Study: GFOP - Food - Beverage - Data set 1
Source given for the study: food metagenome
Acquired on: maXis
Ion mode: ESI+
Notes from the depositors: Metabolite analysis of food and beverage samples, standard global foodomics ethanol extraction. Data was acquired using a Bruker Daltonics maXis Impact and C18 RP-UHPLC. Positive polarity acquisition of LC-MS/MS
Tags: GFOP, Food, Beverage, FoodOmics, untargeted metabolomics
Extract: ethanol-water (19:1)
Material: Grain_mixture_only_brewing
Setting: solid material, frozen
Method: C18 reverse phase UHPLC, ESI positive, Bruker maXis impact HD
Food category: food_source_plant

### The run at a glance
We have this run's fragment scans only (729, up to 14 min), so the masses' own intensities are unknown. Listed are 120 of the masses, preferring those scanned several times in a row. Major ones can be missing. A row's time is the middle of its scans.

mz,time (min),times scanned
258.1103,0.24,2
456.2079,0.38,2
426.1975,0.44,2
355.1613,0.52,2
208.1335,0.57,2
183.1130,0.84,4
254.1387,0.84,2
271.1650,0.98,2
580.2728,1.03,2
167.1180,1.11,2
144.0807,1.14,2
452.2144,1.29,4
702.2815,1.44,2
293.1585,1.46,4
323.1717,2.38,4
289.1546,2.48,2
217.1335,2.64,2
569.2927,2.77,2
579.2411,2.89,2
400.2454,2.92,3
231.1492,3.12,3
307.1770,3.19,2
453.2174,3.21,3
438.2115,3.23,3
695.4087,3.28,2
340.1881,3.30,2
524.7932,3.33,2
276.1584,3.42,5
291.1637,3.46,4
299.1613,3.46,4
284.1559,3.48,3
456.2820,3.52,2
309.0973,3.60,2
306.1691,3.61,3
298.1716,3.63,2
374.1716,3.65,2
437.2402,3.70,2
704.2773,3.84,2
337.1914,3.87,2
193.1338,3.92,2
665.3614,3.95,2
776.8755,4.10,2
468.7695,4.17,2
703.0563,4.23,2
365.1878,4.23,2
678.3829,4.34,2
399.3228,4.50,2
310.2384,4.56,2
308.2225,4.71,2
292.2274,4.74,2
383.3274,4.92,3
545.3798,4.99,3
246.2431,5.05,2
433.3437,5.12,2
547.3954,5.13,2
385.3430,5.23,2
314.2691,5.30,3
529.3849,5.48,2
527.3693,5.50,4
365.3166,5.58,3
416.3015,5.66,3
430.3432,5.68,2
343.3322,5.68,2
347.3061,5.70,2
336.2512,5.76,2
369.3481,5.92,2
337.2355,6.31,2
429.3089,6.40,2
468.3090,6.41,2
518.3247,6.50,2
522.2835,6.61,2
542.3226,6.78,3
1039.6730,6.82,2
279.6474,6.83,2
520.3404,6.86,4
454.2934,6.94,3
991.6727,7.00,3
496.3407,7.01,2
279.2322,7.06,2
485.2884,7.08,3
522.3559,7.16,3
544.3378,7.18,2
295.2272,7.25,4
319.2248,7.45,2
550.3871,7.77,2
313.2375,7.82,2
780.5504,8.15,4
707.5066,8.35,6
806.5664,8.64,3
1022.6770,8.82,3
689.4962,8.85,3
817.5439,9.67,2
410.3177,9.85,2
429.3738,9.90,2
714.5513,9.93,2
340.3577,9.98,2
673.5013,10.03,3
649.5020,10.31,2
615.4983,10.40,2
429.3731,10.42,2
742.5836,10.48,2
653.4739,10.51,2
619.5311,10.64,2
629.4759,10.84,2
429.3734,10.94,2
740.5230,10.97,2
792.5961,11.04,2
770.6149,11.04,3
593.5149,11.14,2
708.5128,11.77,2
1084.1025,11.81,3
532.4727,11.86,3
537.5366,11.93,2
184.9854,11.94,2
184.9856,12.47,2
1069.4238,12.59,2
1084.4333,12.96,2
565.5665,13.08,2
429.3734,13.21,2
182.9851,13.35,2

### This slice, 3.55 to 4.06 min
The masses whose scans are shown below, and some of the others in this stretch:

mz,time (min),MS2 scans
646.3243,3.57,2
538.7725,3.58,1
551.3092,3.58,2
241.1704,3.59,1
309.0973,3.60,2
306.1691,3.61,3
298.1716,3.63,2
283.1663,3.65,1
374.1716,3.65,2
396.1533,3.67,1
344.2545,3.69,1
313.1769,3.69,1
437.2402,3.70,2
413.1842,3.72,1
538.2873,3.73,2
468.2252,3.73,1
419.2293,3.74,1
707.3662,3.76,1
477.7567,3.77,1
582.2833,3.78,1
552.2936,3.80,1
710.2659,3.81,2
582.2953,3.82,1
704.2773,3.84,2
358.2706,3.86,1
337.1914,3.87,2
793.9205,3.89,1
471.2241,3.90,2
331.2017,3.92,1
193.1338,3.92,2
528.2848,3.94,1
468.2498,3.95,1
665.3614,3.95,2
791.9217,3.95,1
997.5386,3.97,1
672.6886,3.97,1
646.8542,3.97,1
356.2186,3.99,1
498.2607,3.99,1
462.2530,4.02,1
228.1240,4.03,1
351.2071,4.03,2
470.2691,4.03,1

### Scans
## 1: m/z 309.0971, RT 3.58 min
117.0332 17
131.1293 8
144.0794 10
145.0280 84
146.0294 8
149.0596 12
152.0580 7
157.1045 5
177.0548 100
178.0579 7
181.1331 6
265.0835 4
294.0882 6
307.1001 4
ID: Neutral losses: C5H8O4 to 177.0548. Low-mass fragments fit 131.1293 C5H15N4+.

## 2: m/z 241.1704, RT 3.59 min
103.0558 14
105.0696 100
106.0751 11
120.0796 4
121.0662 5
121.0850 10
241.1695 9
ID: Ion formula probably C16H21N2+. This ion alone may not settle the call.
Peak assignments: m/z 241.1695 precursor; m/z 105.0696 C8H9+

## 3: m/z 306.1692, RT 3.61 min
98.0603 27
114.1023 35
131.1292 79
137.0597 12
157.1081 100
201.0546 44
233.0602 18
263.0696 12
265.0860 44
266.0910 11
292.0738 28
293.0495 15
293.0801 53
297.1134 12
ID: Ion formula probably C15H25NNaO4+. This ion alone may not settle the call. Much of the strong signal is not assigned to this ion.

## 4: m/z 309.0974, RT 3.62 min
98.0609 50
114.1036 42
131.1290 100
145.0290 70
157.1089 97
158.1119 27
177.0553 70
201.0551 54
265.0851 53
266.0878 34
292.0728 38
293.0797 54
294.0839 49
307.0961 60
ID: Ion formula probably C15H17O7+. Much of the strong signal is not assigned to this ion.

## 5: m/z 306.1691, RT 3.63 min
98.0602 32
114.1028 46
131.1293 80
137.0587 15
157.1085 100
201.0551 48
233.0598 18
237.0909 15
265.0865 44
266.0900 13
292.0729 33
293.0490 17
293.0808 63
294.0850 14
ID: Ion formula probably C15H25NNaO4+. This ion alone may not settle the call. Much of the strong signal is not assigned to this ion.

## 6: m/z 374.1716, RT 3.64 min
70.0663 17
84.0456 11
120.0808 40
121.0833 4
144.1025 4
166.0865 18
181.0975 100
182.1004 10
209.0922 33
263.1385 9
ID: Likely formula C19H23N3O5 ([M+H]+, ion C19H24N3O5+).
Peak assignments: m/z 263.1385 C14H19N2O3+; m/z 209.0922 C10H13N2O3+; m/z 181.0975 C9H13N2O2+; m/z 166.0865 C9H12NO2+; m/z 120.0808 C8H10N+
Candidates for C19H23N3O5 [M+H]+, with the chance of each: O=C1CCC(C(=O)N2CCCC2C(=O)NC(Cc2ccccc2)C(=O)O)N1 (in silico) 0.12; O=C1CCC(C(=O)NC(Cc2ccccc2)C(=O)N2CCCC2C(=O)O)N1 0.05; not listed 0.83

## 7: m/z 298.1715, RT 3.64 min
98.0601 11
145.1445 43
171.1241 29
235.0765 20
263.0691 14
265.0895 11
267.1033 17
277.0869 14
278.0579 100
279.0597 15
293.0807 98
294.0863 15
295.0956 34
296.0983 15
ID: Low-mass fragments fit 171.1241 C7H15N4O+, 98.0601 C5H8NO+.

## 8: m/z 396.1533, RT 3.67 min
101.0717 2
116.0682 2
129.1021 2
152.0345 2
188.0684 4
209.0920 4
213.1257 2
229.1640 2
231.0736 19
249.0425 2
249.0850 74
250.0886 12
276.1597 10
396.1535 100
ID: Appears at about the same time as scan 6, and together they fit one molecule, C19H23N3O5, as [M+H]+ there and [M+Na]+ here. That would make the ion C19H23N3NaO5+.
Peak assignments: m/z 396.1535 precursor; m/z 276.1597 C16H22NO3+; m/z 249.0850 C10H14N2NaO4+; m/z 231.0736 C10H12N2NaO3+; m/z 209.0920 C10H13N2O3+; m/z 188.0684 C9H11NNaO2+
Candidates for C19H23N3O5 [M+Na]+, with the chance of each: O=C1CCC(C(=O)N2CCCC2C(=O)NC(Cc2ccccc2)C(=O)O)N1 (in silico) 0.14; not listed 0.86

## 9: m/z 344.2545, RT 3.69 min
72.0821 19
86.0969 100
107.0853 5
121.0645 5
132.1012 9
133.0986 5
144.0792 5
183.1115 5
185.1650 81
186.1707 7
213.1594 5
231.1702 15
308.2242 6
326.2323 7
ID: Likely formula C17H33N3O4 ([M+H]+, ion C17H34N3O4+). Class: Polypeptides.
Peak assignments: m/z 231.1702 C11H23N2O3+; m/z 213.1594 C11H21N2O2+; m/z 185.1650 C10H21N2O+; m/z 132.1012 C6H14NO2+; m/z 121.0645 C8H9O+; m/z 107.0853 C8H11+; m/z 86.0969 C5H12N+

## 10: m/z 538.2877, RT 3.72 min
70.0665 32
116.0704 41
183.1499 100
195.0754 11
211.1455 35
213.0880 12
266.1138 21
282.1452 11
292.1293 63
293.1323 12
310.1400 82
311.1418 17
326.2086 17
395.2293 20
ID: Likely formula C25H39N5O8 ([M+H]+, ion C25H40N5O8+). Class: Polypeptides.
Peak assignments: m/z 395.2293 C19H31N4O5+; m/z 326.2086 C16H28N3O4+; m/z 310.1400 C14H20N3O5+; m/z 292.1293 C14H18N3O4+; m/z 282.1452 C13H20N3O4+; m/z 266.1138 C12H16N3O4+; m/z 213.0880 C9H13N2O4+; m/z 195.0754 C7H9N5O2+•; m/z 183.1499 C10H19N2O+; m/z 116.0704 C5H10NO2+

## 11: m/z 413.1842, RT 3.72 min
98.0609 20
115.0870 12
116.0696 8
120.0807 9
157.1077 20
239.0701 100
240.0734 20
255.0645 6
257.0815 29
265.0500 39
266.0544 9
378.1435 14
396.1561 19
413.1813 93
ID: Ion formula probably C21H25N4O5+.
Peak assignments: m/z 413.1813 precursor; m/z 396.1561 C21H22N3O5+; m/z 265.0500 C16H9O4+; m/z 257.0815 C15H13O4+; m/z 239.0701 C15H11O3+; m/z 157.1077 C6H13N4O+; m/z 120.0807 C8H10N+; m/z 115.0870 C5H11N2O+; m/z 98.0609 C5H8NO+
Candidates for C21H24N4O5 [M+H]+, with the chance of each: N=C(N)NCCCCNC(=O)C1c2cc(C(=O)O)ccc2OC1c1ccc(O)cc1 (in silico) 0.12; not listed 0.88

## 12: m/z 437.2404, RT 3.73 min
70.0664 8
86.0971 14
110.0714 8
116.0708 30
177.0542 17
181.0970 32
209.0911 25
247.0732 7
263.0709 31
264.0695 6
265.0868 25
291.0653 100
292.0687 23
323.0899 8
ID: Ion formula probably C21H33N4O6+. A better scan would help confirm this. Much of the strong signal is not assigned to this ion.

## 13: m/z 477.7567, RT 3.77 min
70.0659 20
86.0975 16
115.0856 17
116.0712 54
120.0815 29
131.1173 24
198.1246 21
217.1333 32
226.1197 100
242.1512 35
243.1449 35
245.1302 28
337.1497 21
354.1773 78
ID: Low-mass fragments fit 120.0815 C8H10N+, 116.0712 C5H10NO2+, 70.0659 C4H8N+.

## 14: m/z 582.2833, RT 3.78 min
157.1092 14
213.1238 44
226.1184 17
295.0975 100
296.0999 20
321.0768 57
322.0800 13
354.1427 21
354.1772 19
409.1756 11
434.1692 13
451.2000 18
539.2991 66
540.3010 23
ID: No annotation.

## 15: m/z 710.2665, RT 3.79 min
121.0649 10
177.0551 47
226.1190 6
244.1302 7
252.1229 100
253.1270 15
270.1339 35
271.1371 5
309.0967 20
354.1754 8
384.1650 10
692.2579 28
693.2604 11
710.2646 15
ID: Likely formula C33H43NO16 ([M+H]+, ion C33H44NO16+).
Peak assignments: m/z 710.2646 precursor; m/z 692.2579 C33H42NO15+; m/z 384.1650 C18H26NO8+; m/z 354.1754 C14H28NO9+; m/z 309.0967 C15H17O7+; m/z 270.1339 C13H20NO5+; m/z 252.1229 C13H18NO4+; m/z 177.0551 C10H9O3+; m/z 121.0649 C8H9O+

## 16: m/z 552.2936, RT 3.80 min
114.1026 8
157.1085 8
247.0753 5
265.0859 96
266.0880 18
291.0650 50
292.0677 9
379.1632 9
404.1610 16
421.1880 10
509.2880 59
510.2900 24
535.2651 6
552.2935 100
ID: Formula candidates: C28H38N7O5+ 0.09. Neutral losses: HNCO to 509.2880. Low-mass fragments fit 157.1085 C6H13N4O+, 114.1026 C5H12N3+.

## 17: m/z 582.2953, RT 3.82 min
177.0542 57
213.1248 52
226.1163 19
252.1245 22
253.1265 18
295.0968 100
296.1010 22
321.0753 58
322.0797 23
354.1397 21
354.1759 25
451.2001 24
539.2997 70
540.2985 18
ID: Unknown.

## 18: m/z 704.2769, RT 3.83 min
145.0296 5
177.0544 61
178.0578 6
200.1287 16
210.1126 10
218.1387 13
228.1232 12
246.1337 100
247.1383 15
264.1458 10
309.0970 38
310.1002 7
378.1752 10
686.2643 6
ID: Likely formula C31H45NO17 ([M+H]+, ion C31H46NO17+).
Peak assignments: m/z 686.2643 C31H44NO16+; m/z 378.1752 C16H28NO9+; m/z 309.0970 C15H17O7+; m/z 264.1458 C11H22NO6+; m/z 246.1337 C11H20NO5+; m/z 228.1232 C11H18NO4+; m/z 218.1387 C10H20NO4+; m/z 210.1126 C11H16NO3+; m/z 200.1287 C10H18NO3+; m/z 177.0544 C10H9O3+; m/z 145.0296 C9H5O2+

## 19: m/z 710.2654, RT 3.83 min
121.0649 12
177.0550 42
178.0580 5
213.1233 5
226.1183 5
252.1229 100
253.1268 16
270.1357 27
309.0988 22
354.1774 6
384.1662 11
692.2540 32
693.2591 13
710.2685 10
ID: Likely formula C33H43NO16 ([M+H]+, ion C33H44NO16+).
Peak assignments: m/z 710.2685 precursor; m/z 692.2540 C33H42NO15+; m/z 384.1662 C18H26NO8+; m/z 354.1774 C14H28NO9+; m/z 309.0988 C18H15NO4+•; m/z 252.1229 C13H18NO4+; m/z 177.0550 C10H9O3+; m/z 121.0649 C8H9O+

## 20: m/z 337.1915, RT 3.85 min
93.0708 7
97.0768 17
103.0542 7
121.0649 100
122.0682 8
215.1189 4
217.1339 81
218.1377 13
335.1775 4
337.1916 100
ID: Composition C21H25N2O2+; not identified further.
Peak assignments: m/z 337.1916 precursor; m/z 217.1339 C13H17N2O+; m/z 121.0649 C8H9O+; m/z 103.0542 C8H7+; m/z 97.0768 C5H9N2+; m/z 93.0708 C7H9+

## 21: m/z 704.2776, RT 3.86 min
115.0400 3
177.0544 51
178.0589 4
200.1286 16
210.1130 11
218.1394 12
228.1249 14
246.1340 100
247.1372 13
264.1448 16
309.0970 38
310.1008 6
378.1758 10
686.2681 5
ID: Likely formula C31H45NO17 ([M+H]+, ion C31H46NO17+).
Peak assignments: m/z 686.2681 C31H44NO16+; m/z 378.1758 C16H28NO9+; m/z 309.0970 C15H17O7+; m/z 264.1448 C11H22NO6+; m/z 246.1340 C11H20NO5+; m/z 218.1394 C10H20NO4+; m/z 210.1130 C11H16NO3+; m/z 200.1286 C10H18NO3+; m/z 177.0544 C10H9O3+

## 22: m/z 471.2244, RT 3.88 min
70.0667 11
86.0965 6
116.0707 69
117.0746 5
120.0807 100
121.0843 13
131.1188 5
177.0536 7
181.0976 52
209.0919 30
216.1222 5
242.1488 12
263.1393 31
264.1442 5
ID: Likely formula C24H30N4O6 ([M+H]+, ion C24H31N4O6+).
Peak assignments: m/z 263.1393 C14H19N2O3+; m/z 209.0919 C10H13N2O3+; m/z 181.0976 C9H13N2O2+; m/z 131.1188 C6H15N2O+; m/z 120.0807 C8H10N+; m/z 116.0707 C5H10NO2+; m/z 86.0965 C5H12N+

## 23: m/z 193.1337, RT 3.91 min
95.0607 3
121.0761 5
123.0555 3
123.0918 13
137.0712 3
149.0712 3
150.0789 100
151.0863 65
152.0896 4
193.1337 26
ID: Likely formula C11H16N2O ([M+H]+, ion C11H17N2O+).
Peak assignments: m/z 193.1337 precursor; m/z 151.0863 C8H11N2O+; m/z 150.0789 C8H10N2O+•; m/z 123.0918 C7H11N2+; m/z 121.0761 C7H9N2+
Candidates for C11H16N2O [M+H]+, with the chance of each: Le-pyrrolopyrazine B, CC(C)Cc1ncc2n(c1=O)CCC2 0.50; not listed 0.50

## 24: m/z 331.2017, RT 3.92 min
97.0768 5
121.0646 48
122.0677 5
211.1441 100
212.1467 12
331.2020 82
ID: Ion formula probably C19H27N2O3+.
Peak assignments: m/z 331.2020 precursor; m/z 211.1441 C11H19N2O2+; m/z 121.0646 C8H9O+; m/z 97.0768 C5H9N2+

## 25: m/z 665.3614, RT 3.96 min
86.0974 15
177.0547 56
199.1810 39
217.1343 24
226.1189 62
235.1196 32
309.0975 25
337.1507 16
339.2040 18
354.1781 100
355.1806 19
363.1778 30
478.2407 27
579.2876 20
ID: No annotation.

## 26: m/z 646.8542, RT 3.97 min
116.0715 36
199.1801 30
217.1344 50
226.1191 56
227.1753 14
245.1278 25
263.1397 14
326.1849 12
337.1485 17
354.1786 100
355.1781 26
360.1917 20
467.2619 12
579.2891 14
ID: Low-mass fragments fit 116.0715 C5H10NO2+.

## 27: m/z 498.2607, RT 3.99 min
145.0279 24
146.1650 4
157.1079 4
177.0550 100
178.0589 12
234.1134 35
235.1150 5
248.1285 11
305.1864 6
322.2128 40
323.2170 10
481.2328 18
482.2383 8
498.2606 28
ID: Composition C27H36N3O6+; not identified further. Class: Cinnamic acids and derivatives.
Peak assignments: m/z 498.2606 precursor; m/z 481.2328 C27H33N2O6+; m/z 322.2128 C17H28N3O3+; m/z 305.1864 C17H25N2O3+; m/z 248.1285 C14H18NO3+; m/z 234.1134 C13H16NO3+; m/z 177.0550 C10H9O3+; m/z 146.1650 C7H20N3+; m/z 145.0279 C9H5O2+

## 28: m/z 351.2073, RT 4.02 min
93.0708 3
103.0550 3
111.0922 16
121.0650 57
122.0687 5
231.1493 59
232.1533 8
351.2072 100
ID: Composition C22H27N2O2+; not identified further.
Peak assignments: m/z 351.2072 precursor; m/z 231.1493 C14H19N2O+; m/z 121.0650 C8H9O+; m/z 111.0922 C6H11N2+; m/z 103.0550 C8H7+; m/z 93.0708 C7H9+

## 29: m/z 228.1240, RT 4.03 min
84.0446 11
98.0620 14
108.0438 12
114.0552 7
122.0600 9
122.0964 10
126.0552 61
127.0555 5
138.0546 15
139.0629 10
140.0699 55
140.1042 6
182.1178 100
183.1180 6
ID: Likely formula C11H17NO4 ([M+H]+, ion C11H18NO4+). Class: Carboxylic acids and derivatives.
Peak assignments: m/z 182.1178 C10H16NO2+; m/z 140.0699 C7H10NO2+; m/z 138.0546 C7H8NO2+; m/z 126.0552 C6H8NO2+; m/z 122.0964 C8H12N+; m/z 122.0600 C7H8NO+; m/z 114.0552 C5H8NO2+; m/z 108.0438 C6H6NO+; m/z 84.0446 C4H6NO+

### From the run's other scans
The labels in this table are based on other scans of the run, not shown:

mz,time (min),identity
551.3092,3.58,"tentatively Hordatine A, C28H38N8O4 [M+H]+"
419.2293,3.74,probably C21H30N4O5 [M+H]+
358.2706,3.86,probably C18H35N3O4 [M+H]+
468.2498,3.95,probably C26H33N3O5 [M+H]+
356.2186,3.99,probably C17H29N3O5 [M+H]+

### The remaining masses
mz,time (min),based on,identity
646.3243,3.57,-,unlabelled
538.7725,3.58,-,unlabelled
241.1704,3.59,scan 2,tentatively C16H21N2+
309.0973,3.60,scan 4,tentatively C15H17O7+ (the spectrum may be mixed)
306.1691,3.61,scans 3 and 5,tentatively C15H25NNaO4+ (the spectrum may be mixed)
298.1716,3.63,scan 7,unlabelled
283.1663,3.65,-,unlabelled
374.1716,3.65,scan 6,probably C19H23N3O5 [M+H]+
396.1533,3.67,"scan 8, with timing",probably [M+Na]+ of the molecule that gives 374.1716 (C19H23N3O5)
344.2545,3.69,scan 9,probably C17H33N3O4 [M+H]+
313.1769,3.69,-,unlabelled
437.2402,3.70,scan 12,tentatively C21H33N4O6+ (the spectrum may be mixed)
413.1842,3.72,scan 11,tentatively C21H25N4O5+
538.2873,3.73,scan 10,probably C25H39N5O8 [M+H]+
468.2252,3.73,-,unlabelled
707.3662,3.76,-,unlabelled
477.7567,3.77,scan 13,unlabelled
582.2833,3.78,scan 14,unlabelled
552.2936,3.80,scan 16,unlabelled
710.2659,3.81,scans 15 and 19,probably C33H43NO16 [M+H]+
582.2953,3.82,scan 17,unlabelled
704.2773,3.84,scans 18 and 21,probably C31H45NO17 [M+H]+
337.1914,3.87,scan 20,C21H25N2O2+
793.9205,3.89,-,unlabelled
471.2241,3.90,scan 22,probably C24H30N4O6 [M+H]+
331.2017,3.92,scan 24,tentatively C19H27N2O3+
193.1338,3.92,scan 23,probably C11H16N2O [M+H]+
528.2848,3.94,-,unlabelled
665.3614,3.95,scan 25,unlabelled
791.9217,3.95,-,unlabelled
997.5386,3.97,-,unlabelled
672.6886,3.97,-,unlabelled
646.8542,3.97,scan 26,unlabelled
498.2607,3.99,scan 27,C27H36N3O6+
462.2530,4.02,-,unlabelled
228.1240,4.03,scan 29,probably C11H17NO4 [M+H]+
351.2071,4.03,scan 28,C22H27N2O2+
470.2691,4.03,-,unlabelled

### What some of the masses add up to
- At 3.65 min, 2 masses probably come from one molecule, C19H23N3O5: 374.1716 [M+H]+ and 396.1533 [M+Na]+.